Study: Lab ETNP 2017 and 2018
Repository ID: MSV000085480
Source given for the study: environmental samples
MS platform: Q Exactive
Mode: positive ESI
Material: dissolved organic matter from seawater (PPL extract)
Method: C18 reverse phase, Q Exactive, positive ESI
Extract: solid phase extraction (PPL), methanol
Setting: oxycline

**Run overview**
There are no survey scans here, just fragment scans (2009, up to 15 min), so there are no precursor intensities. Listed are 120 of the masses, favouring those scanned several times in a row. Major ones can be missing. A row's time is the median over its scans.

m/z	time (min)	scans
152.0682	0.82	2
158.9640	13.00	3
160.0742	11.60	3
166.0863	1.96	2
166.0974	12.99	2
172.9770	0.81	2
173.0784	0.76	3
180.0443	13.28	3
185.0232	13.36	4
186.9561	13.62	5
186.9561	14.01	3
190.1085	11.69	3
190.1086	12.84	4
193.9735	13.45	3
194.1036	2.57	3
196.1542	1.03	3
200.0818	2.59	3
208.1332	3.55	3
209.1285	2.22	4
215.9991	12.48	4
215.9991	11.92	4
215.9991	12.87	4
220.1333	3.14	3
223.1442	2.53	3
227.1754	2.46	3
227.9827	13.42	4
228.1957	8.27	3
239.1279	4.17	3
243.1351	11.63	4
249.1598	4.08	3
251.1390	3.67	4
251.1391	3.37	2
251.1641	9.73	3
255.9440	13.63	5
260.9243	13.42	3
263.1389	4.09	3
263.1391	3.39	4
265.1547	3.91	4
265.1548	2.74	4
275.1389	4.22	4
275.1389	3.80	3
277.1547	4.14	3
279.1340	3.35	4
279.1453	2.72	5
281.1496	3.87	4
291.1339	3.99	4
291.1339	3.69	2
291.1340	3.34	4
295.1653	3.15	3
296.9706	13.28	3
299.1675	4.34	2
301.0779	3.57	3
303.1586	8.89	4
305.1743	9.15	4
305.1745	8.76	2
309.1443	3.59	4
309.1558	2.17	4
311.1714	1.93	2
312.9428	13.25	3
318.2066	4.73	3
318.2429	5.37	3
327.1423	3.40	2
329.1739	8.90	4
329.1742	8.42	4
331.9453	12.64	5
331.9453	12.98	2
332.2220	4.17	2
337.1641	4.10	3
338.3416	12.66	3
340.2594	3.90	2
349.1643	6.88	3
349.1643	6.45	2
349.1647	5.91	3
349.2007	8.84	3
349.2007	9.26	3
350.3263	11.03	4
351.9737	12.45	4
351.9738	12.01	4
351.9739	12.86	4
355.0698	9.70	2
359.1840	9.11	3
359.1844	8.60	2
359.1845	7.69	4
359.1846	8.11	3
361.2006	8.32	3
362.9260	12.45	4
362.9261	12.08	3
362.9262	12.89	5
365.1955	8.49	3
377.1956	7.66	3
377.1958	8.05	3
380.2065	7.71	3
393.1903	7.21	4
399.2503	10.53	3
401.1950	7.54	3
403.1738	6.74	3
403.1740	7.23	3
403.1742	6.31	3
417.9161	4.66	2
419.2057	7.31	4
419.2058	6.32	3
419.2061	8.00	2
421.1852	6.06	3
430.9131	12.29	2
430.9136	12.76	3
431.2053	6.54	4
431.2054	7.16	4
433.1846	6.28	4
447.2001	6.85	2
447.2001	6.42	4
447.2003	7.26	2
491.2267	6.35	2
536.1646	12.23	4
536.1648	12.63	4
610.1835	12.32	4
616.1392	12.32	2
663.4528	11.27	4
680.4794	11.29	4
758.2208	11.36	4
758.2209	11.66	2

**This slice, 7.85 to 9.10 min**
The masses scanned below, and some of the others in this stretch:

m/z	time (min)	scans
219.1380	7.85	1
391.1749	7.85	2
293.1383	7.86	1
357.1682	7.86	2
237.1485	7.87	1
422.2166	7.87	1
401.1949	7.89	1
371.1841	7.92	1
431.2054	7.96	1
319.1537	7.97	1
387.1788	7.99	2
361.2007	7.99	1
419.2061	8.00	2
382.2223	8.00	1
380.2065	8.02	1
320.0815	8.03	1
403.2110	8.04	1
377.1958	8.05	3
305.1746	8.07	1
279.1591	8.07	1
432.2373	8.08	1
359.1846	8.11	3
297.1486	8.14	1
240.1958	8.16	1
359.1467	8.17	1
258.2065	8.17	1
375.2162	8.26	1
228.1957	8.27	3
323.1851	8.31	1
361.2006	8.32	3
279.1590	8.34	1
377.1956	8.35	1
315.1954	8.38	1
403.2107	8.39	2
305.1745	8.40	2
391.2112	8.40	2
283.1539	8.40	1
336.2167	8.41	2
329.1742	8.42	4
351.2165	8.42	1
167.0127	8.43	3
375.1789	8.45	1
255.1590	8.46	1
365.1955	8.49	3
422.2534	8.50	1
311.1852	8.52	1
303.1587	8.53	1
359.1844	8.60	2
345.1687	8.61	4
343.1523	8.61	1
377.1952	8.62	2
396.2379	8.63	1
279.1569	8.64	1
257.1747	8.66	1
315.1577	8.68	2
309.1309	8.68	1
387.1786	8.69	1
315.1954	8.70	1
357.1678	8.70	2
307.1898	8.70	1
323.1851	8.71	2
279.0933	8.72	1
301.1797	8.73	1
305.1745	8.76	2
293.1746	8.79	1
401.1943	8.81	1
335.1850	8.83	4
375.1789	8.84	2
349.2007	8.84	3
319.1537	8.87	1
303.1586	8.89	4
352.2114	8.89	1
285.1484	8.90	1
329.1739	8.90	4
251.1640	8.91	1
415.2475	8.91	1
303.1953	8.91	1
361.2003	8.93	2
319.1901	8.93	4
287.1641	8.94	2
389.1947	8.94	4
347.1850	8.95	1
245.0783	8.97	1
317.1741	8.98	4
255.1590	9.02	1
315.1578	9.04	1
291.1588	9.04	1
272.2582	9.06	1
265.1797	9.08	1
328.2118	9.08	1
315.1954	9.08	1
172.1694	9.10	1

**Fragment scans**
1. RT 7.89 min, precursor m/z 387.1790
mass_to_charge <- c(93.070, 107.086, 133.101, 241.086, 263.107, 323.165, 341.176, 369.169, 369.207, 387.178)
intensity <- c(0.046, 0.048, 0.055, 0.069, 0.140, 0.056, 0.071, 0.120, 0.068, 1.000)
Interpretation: Neutral losses: H2O to 369.169. The ion is C22H27O6+. A better scan would help confirm this.

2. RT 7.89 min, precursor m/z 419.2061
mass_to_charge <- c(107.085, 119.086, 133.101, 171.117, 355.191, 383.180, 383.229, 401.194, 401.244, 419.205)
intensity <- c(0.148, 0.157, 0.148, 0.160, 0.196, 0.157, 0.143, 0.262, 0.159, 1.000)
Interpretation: Neutral losses: CH2O2 + H2O to 355.191. Tentative composition C23H31O7+.

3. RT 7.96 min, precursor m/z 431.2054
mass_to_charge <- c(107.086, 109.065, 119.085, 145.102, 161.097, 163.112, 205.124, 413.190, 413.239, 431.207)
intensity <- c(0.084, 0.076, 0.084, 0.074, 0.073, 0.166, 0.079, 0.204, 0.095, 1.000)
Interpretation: C24H31O7+; most likely C24H30O7 as [M+H]+. No structure assigned.

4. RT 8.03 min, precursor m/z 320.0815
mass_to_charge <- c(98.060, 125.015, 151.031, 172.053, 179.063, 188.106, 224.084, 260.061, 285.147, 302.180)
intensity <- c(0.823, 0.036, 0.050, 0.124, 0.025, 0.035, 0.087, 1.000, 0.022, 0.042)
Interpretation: Neutral losses: C2H4O2 to 260.061. By mass alone: 98.060 C5H8NO+. No formula scored well. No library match.

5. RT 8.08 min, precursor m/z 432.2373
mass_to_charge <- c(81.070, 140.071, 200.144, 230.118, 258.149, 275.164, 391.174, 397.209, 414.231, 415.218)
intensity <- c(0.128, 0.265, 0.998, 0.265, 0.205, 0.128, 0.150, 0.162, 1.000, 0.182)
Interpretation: By mass alone: 140.071 C7H10NO2+, 81.070 C6H9+. No formula scored well. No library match.

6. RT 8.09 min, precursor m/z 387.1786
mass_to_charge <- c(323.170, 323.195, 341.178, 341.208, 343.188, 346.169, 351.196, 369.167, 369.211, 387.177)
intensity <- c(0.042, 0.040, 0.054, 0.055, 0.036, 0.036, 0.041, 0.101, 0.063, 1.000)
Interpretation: Neutral losses: CO2 to 343.188. No formula scored well. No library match.

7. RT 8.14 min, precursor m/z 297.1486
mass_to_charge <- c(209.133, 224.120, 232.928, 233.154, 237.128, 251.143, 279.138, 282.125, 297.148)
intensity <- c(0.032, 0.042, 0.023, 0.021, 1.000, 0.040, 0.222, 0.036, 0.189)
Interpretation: The ion is C19H21O3+.

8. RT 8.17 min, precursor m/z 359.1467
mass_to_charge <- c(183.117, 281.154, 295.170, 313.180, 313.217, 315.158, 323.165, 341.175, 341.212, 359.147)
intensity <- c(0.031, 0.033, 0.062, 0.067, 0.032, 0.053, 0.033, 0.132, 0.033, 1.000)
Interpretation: Probably not a sample metabolite as such: calcium adduct ion, CaC18H27N2OS+.

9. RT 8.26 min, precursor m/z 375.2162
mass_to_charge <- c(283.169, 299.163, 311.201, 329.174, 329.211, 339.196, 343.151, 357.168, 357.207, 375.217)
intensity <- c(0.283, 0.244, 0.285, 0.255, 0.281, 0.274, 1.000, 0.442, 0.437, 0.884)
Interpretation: Neutral losses: H2O to 357.207, 2 H2O to 339.196, CH2O2 to 329.211, CH2O2 + H2O to 311.201. The ion is C22H31O5+. A better scan would help confirm this.

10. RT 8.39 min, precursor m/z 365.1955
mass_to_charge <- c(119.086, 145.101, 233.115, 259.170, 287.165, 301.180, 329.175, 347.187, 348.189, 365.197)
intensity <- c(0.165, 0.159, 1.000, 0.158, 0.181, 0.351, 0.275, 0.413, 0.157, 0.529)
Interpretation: Neutral losses: 2 H2O to 329.175, CH2O2 + H2O to 301.180. C20H29O6+; most likely C20H28O6 as [M+H]+. No structure assigned.
Chance of each structure for C20H28O6 [M+H]+:
0.04 CC12CCCC3(C)C1C(CC1(CO1)C31CCC3(COC(O)C3)O1)OC2=O
0.04 CC12CCCC34COC(C)(CC(OC1=O)C23)C41CCC2(COC(O)C2)O1
0.03 CC1CC2OC(=O)C3(C)C(=O)CCC(C)(C23)C12CCC1(COC(O)C1)O2
0.89 none of these

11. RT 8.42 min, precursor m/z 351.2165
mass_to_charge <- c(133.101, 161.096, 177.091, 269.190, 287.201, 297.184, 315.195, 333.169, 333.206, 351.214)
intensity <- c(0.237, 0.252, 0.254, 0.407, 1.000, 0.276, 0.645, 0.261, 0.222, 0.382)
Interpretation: The ion is C20H31O5+.

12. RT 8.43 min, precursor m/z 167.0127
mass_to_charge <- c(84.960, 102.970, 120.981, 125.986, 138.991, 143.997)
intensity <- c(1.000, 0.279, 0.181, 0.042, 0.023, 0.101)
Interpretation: Reads as inorganic or metal-containing ion.

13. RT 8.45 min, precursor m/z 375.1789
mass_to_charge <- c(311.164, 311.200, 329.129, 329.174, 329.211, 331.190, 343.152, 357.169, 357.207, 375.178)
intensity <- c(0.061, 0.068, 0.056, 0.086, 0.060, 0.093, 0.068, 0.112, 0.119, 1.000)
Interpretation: Neutral losses: H2O to 357.169, CH4O to 343.152, CO2 to 331.190, CH2O2 to 329.174. The ion is C21H27O6+.

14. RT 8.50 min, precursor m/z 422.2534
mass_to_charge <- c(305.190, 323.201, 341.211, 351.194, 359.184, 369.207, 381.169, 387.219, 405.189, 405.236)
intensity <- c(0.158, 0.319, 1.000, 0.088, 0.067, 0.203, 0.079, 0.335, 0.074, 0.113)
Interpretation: C23H36NO6+; most likely C23H32O6 as [M+NH4]+. No structure assigned.

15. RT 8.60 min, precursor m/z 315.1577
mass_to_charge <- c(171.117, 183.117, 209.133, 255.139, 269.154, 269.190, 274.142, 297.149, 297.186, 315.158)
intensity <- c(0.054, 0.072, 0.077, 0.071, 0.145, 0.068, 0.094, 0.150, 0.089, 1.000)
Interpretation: The ion is C19H23O4+.

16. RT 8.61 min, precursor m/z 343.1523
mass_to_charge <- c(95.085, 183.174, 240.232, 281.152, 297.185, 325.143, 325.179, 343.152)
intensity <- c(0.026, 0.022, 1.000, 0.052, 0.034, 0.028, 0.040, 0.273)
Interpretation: Tentative composition C18H24NaO5+. This ion alone may not settle the call. Some main peaks are unassigned, so the spectrum may be mixed.

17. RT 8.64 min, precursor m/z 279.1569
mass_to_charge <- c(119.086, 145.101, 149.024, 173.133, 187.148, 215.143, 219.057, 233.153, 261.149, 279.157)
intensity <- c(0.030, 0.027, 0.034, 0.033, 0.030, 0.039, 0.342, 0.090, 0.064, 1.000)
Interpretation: The ion is C14H24NaO4+. This ion alone may not settle the call.

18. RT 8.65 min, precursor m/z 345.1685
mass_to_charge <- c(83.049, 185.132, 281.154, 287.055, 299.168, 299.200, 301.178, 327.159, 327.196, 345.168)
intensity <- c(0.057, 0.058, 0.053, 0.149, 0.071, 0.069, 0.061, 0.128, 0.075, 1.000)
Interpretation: Neutral losses: H2O to 327.159, CO2 to 301.178. Tentative composition C20H25O5+.

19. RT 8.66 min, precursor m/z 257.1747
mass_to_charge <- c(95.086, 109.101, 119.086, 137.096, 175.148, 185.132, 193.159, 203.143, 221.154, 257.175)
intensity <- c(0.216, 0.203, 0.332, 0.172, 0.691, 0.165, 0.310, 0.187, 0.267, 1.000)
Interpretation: Neutral losses: 2 H2O to 221.154, 3 H2O to 203.143, CH2O2 + H2O to 193.159. Tentatively the lipid FA 14:2;O2 (C14H24O4, [M+H]+).

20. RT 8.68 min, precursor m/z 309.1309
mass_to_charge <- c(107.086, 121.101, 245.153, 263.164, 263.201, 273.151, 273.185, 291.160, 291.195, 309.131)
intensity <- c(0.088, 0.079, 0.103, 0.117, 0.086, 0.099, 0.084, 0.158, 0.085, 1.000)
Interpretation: Tentative composition C14H22NaO6+. This ion alone may not settle the call.

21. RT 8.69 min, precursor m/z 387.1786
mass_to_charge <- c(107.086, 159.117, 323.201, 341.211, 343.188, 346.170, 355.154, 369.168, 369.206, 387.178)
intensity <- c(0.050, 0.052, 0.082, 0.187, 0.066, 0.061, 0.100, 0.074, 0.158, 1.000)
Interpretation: Neutral losses: H2O to 369.168, CO2 to 343.188. By mass alone: 159.117 C12H15+, 107.086 C8H11+. No formula scored well. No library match.

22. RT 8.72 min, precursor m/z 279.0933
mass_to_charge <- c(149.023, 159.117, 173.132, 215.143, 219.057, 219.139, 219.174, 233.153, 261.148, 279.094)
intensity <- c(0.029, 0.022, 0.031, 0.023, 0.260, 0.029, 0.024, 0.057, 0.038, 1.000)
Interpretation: The ion is C18H16OP+.

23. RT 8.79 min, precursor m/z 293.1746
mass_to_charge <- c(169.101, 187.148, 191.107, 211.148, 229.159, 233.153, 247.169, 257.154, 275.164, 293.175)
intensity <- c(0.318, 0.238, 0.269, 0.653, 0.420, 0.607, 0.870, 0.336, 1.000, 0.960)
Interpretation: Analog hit: parthenolide | C=C1C(=O)OC2C1CCC(C)=CCCC1(C)OC21 | [M+H]+ | delta +44.0262 | +C2H4O. So [M+H]+ of C17H24O4. The scaffold is a hypothesis.

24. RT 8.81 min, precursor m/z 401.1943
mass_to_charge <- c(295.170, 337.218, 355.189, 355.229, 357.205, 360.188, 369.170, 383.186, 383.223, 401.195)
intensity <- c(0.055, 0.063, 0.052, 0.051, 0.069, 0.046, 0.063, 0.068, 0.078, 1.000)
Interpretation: Neutral losses: CO2 to 357.205, CH2O2 to 355.189. Tentative composition C23H29O6+. A better scan would help confirm this.
Chance of each structure for C23H28O6 [M+H]+:
0.30 CC12CCC(=O)C=C1CC(C(=O)O)C1C3CCC4(CCC(=O)O4)C3(C)CC3OC312
0.09 CC12CC3OC34C(C3CC5(CC(=O)CCC54C)OC3=O)C1CCC21CCC(=O)O1
0.05 CC12CCC(=O)C=C1C(O)C1C(=O)OC23CCC2(C)C(CCC24CCC(=O)O4)C13
0.04 CC12CCC(=O)C=C1CC(C(=O)O)C1C2C(=O)CC2(C)C1CCC21CCC(=O)O1
0.52 none of these

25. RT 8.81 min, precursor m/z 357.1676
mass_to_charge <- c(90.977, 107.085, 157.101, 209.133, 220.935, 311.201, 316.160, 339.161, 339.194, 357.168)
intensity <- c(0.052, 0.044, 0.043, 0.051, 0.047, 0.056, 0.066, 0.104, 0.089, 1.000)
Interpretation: Tentative composition C19H26NaO5+.

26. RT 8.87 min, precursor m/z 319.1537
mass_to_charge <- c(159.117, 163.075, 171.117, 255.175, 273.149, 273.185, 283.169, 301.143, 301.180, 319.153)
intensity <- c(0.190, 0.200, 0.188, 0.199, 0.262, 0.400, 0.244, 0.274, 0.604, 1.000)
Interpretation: Neutral losses: H2O to 301.143, CH2O2 to 273.149. The ion is C18H23O5+.

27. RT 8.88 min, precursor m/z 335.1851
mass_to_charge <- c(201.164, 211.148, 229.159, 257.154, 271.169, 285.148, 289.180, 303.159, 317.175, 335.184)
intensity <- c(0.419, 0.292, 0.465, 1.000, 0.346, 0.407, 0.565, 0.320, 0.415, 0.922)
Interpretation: The ion is C19H27O5+.

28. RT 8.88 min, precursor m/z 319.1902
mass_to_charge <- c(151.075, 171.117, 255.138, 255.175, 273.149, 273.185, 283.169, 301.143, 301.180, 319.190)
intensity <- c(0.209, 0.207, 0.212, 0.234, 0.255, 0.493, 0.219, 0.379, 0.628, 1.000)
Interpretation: The ion is C19H27O4+.

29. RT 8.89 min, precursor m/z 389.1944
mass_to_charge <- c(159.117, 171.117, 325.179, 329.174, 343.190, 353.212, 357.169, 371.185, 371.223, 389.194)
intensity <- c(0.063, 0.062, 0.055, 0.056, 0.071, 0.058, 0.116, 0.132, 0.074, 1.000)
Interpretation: Neutral losses: H2O to 371.185, CH4O to 357.169, CH2O2 to 343.190, C2H4O2 to 329.174. The ion is C22H29O6+. A better scan would help confirm this.
Chance of each structure for C22H28O6 [M+H]+:
0.14 Quassin, COC1=CC(C)C2CC3OC(=O)CC4C(C)=C(OC)C(=O)C(C2(C)C1=O)C34C
0.04 COC1=CC(C)C2CC3OC(=O)C=C4C(C)C5OCOC5C(C43C)C2(C)C1=O
0.82 none of these

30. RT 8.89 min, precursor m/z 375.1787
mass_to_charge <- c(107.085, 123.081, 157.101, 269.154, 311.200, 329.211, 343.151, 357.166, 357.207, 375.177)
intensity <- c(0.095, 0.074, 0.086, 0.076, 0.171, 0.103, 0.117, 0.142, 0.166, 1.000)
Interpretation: By mass alone: 157.101 C12H13+, 123.081 C8H11O+, 107.085 C8H11+. No formula scored well. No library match.

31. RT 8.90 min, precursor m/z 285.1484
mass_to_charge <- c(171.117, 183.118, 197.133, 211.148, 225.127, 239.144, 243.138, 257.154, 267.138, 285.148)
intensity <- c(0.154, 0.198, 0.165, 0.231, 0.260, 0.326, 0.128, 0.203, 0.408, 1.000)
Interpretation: The ion is C18H21O3+.

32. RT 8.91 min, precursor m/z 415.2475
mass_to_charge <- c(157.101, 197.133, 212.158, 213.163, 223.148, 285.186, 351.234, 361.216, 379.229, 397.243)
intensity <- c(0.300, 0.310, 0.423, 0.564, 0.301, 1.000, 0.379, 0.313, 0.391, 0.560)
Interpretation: The ion is C25H35O5+.

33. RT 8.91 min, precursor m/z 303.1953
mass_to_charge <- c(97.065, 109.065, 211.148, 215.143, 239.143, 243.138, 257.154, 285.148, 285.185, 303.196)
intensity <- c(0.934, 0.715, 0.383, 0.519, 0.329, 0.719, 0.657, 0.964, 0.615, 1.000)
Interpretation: Neutral losses: H2O to 285.185, C2H6O to 257.154. The ion is C19H27O3+.

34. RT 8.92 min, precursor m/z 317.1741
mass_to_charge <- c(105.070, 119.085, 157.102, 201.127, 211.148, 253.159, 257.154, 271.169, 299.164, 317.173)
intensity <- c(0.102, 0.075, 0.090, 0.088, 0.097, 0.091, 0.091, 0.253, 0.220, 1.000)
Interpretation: The ion is C19H25O4+.

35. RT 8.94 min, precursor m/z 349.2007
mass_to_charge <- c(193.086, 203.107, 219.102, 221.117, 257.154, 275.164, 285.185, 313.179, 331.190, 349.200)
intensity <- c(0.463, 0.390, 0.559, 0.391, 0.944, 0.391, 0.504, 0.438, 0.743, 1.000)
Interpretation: The ion is C20H29O5+.

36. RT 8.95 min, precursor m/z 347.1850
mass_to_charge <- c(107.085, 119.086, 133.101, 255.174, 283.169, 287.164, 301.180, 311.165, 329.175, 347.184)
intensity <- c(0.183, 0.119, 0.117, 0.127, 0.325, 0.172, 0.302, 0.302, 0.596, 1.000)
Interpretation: The ion is C20H27O5+.

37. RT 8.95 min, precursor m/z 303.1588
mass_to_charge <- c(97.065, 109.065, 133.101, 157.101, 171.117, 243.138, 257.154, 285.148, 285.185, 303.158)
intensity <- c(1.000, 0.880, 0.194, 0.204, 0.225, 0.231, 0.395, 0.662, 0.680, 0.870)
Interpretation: The ion is C18H23O4+.

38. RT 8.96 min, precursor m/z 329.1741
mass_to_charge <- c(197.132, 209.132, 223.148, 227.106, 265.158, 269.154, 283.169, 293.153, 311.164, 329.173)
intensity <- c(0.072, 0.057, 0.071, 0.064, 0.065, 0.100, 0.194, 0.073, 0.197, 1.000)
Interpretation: The ion is C20H25O4+.

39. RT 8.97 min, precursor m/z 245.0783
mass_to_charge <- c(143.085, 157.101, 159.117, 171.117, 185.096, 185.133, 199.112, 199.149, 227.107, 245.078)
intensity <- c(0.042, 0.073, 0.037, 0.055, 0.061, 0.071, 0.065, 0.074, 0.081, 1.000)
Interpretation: Tentative composition C12H14NaO4+.

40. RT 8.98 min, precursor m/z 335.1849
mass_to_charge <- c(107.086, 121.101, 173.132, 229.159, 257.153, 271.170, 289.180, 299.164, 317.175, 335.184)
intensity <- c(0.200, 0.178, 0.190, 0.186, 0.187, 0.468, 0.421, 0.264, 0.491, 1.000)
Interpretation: The ion is C19H27O5+.

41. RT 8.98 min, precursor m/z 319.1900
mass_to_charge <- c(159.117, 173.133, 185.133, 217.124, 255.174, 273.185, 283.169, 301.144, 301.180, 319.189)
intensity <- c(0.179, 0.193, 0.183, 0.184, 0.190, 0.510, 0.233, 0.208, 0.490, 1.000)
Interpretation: The ion is C19H27O4+.

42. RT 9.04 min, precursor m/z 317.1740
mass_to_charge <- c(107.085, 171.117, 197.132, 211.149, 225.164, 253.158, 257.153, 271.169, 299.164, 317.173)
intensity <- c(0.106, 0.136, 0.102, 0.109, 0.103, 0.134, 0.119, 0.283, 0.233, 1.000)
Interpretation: The ion is C19H25O4+.

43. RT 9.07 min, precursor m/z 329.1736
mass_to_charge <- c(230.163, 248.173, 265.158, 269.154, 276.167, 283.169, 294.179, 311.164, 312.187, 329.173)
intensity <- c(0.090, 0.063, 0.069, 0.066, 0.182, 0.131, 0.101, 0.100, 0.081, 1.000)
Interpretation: Neutral losses: H2O to 311.164, CH2O2 to 283.169, CH2O2 + H2O to 265.158. The ion is C20H25O4+.

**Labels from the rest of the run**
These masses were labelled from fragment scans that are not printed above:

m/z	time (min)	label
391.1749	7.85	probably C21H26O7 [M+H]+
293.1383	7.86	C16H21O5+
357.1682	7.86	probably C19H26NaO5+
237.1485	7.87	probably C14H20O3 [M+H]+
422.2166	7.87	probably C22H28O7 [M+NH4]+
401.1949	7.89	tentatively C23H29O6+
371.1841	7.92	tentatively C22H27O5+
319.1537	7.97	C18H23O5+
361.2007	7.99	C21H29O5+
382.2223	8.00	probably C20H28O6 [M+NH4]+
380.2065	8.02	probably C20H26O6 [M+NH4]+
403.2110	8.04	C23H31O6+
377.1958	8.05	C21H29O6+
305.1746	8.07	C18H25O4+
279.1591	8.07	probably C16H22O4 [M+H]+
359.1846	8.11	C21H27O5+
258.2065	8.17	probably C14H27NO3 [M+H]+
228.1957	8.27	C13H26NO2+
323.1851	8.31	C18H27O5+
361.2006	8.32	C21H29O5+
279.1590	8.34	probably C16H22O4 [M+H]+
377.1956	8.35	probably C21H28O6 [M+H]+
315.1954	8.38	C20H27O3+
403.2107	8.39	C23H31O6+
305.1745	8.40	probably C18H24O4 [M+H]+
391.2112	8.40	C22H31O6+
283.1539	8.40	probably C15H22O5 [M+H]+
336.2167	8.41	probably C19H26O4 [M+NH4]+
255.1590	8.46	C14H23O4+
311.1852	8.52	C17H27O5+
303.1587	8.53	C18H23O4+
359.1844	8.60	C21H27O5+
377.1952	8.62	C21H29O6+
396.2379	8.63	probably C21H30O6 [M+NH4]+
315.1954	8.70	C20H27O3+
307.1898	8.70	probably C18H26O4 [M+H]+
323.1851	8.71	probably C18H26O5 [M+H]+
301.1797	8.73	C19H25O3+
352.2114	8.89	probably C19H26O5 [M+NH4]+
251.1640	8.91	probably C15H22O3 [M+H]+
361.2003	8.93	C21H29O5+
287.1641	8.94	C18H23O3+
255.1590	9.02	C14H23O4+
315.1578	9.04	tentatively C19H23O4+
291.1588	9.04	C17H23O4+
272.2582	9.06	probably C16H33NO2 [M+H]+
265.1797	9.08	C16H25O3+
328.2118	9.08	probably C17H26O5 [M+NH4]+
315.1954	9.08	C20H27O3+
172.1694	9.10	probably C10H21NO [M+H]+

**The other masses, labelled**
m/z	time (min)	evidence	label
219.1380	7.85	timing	probably [M+H-H2O]+ of the molecule that gives 237.1485 (C14H20O3)
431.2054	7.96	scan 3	probably C24H30O7 [M+H]+
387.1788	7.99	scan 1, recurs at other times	probably C22H27O6+ (perhaps background, or a peak's tail)
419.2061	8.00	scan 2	tentatively C23H31O7+
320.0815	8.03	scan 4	no label
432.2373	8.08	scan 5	no label
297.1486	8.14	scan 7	C19H21O3+
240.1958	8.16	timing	probably [M+H-H2O]+ of the molecule that gives 258.2065 (C14H27NO3)
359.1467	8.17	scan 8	probably a calcium adduct ion
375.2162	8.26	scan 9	probably C22H31O5+
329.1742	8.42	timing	probably [M+H-2H2O]+ of the molecule that gives 365.1955 (C20H28O6)
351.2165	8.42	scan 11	C20H31O5+
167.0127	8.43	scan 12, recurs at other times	probably an inorganic or metal-containing ion (perhaps background, or a peak's tail)
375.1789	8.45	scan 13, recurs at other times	C21H27O6+ (perhaps background, or a peak's tail)
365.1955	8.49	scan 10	probably C20H28O6 [M+H]+
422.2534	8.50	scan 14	probably C23H32O6 [M+NH4]+
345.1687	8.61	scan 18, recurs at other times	tentatively C20H25O5+ (perhaps background, or a peak's tail)
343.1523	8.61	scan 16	tentatively C18H24NaO5+ (the spectrum may be mixed)
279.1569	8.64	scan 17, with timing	probably [M+Na]+ of the molecule that gives 257.1747 (tentatively FA 14:2;O2)
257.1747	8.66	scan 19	tentatively FA 14:2;O2, C14H24O4 [M+H]+
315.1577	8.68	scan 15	C19H23O4+
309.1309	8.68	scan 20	tentatively C14H22NaO6+
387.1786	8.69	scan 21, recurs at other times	no label (perhaps background, or a peak's tail)
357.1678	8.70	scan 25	tentatively C19H26NaO5+
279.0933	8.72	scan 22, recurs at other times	probably C18H16OP+ (perhaps background, or a peak's tail)
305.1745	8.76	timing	probably [M+H-H2O]+ of the molecule that gives 323.1851 (C18H26O5)
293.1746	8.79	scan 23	probably C17H24O4 [M+H]+
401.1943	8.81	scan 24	tentatively C23H29O6+
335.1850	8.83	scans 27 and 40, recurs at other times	C19H27O5+ (perhaps background, or a peak's tail)
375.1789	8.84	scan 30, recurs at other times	no label (perhaps background, or a peak's tail)
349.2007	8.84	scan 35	C20H29O5+
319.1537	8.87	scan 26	C18H23O5+
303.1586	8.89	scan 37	C18H23O4+
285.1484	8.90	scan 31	C18H21O3+
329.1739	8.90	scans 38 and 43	C20H25O4+
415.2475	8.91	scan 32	C25H35O5+
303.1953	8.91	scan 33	C19H27O3+
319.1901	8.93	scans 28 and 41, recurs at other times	C19H27O4+ (perhaps background, or a peak's tail)
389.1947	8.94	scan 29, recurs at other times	probably C22H29O6+ (perhaps background, or a peak's tail)
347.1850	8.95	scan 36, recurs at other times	C20H27O5+ (perhaps background, or a peak's tail)
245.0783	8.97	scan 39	tentatively C12H14NaO4+
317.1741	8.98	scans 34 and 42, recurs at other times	C19H25O4+ (perhaps background, or a peak's tail)

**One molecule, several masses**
- At 7.87 min, 2 masses probably come from one molecule, C14H20O3: 237.1485 [M+H]+ and 219.1380 [M+H-H2O]+.
- At 8.17 min, 2 masses probably come from one molecule, C14H27NO3: 258.2065 [M+H]+ and 240.1958 [M+H-H2O]+.
- At 8.49 min, 2 masses probably come from one molecule, C20H28O6: 365.1955 [M+H]+ and 329.1742 [M+H-2H2O]+.
- At 8.66 min, 2 masses probably come from one molecule, tentatively FA 14:2;O2 (C14H24O4): 257.1747 [M+H]+ and 279.1569 [M+Na]+.
- At 8.71 min, 2 masses probably come from one molecule, C18H26O5: 323.1851 [M+H]+ and 305.1745 [M+H-H2O]+.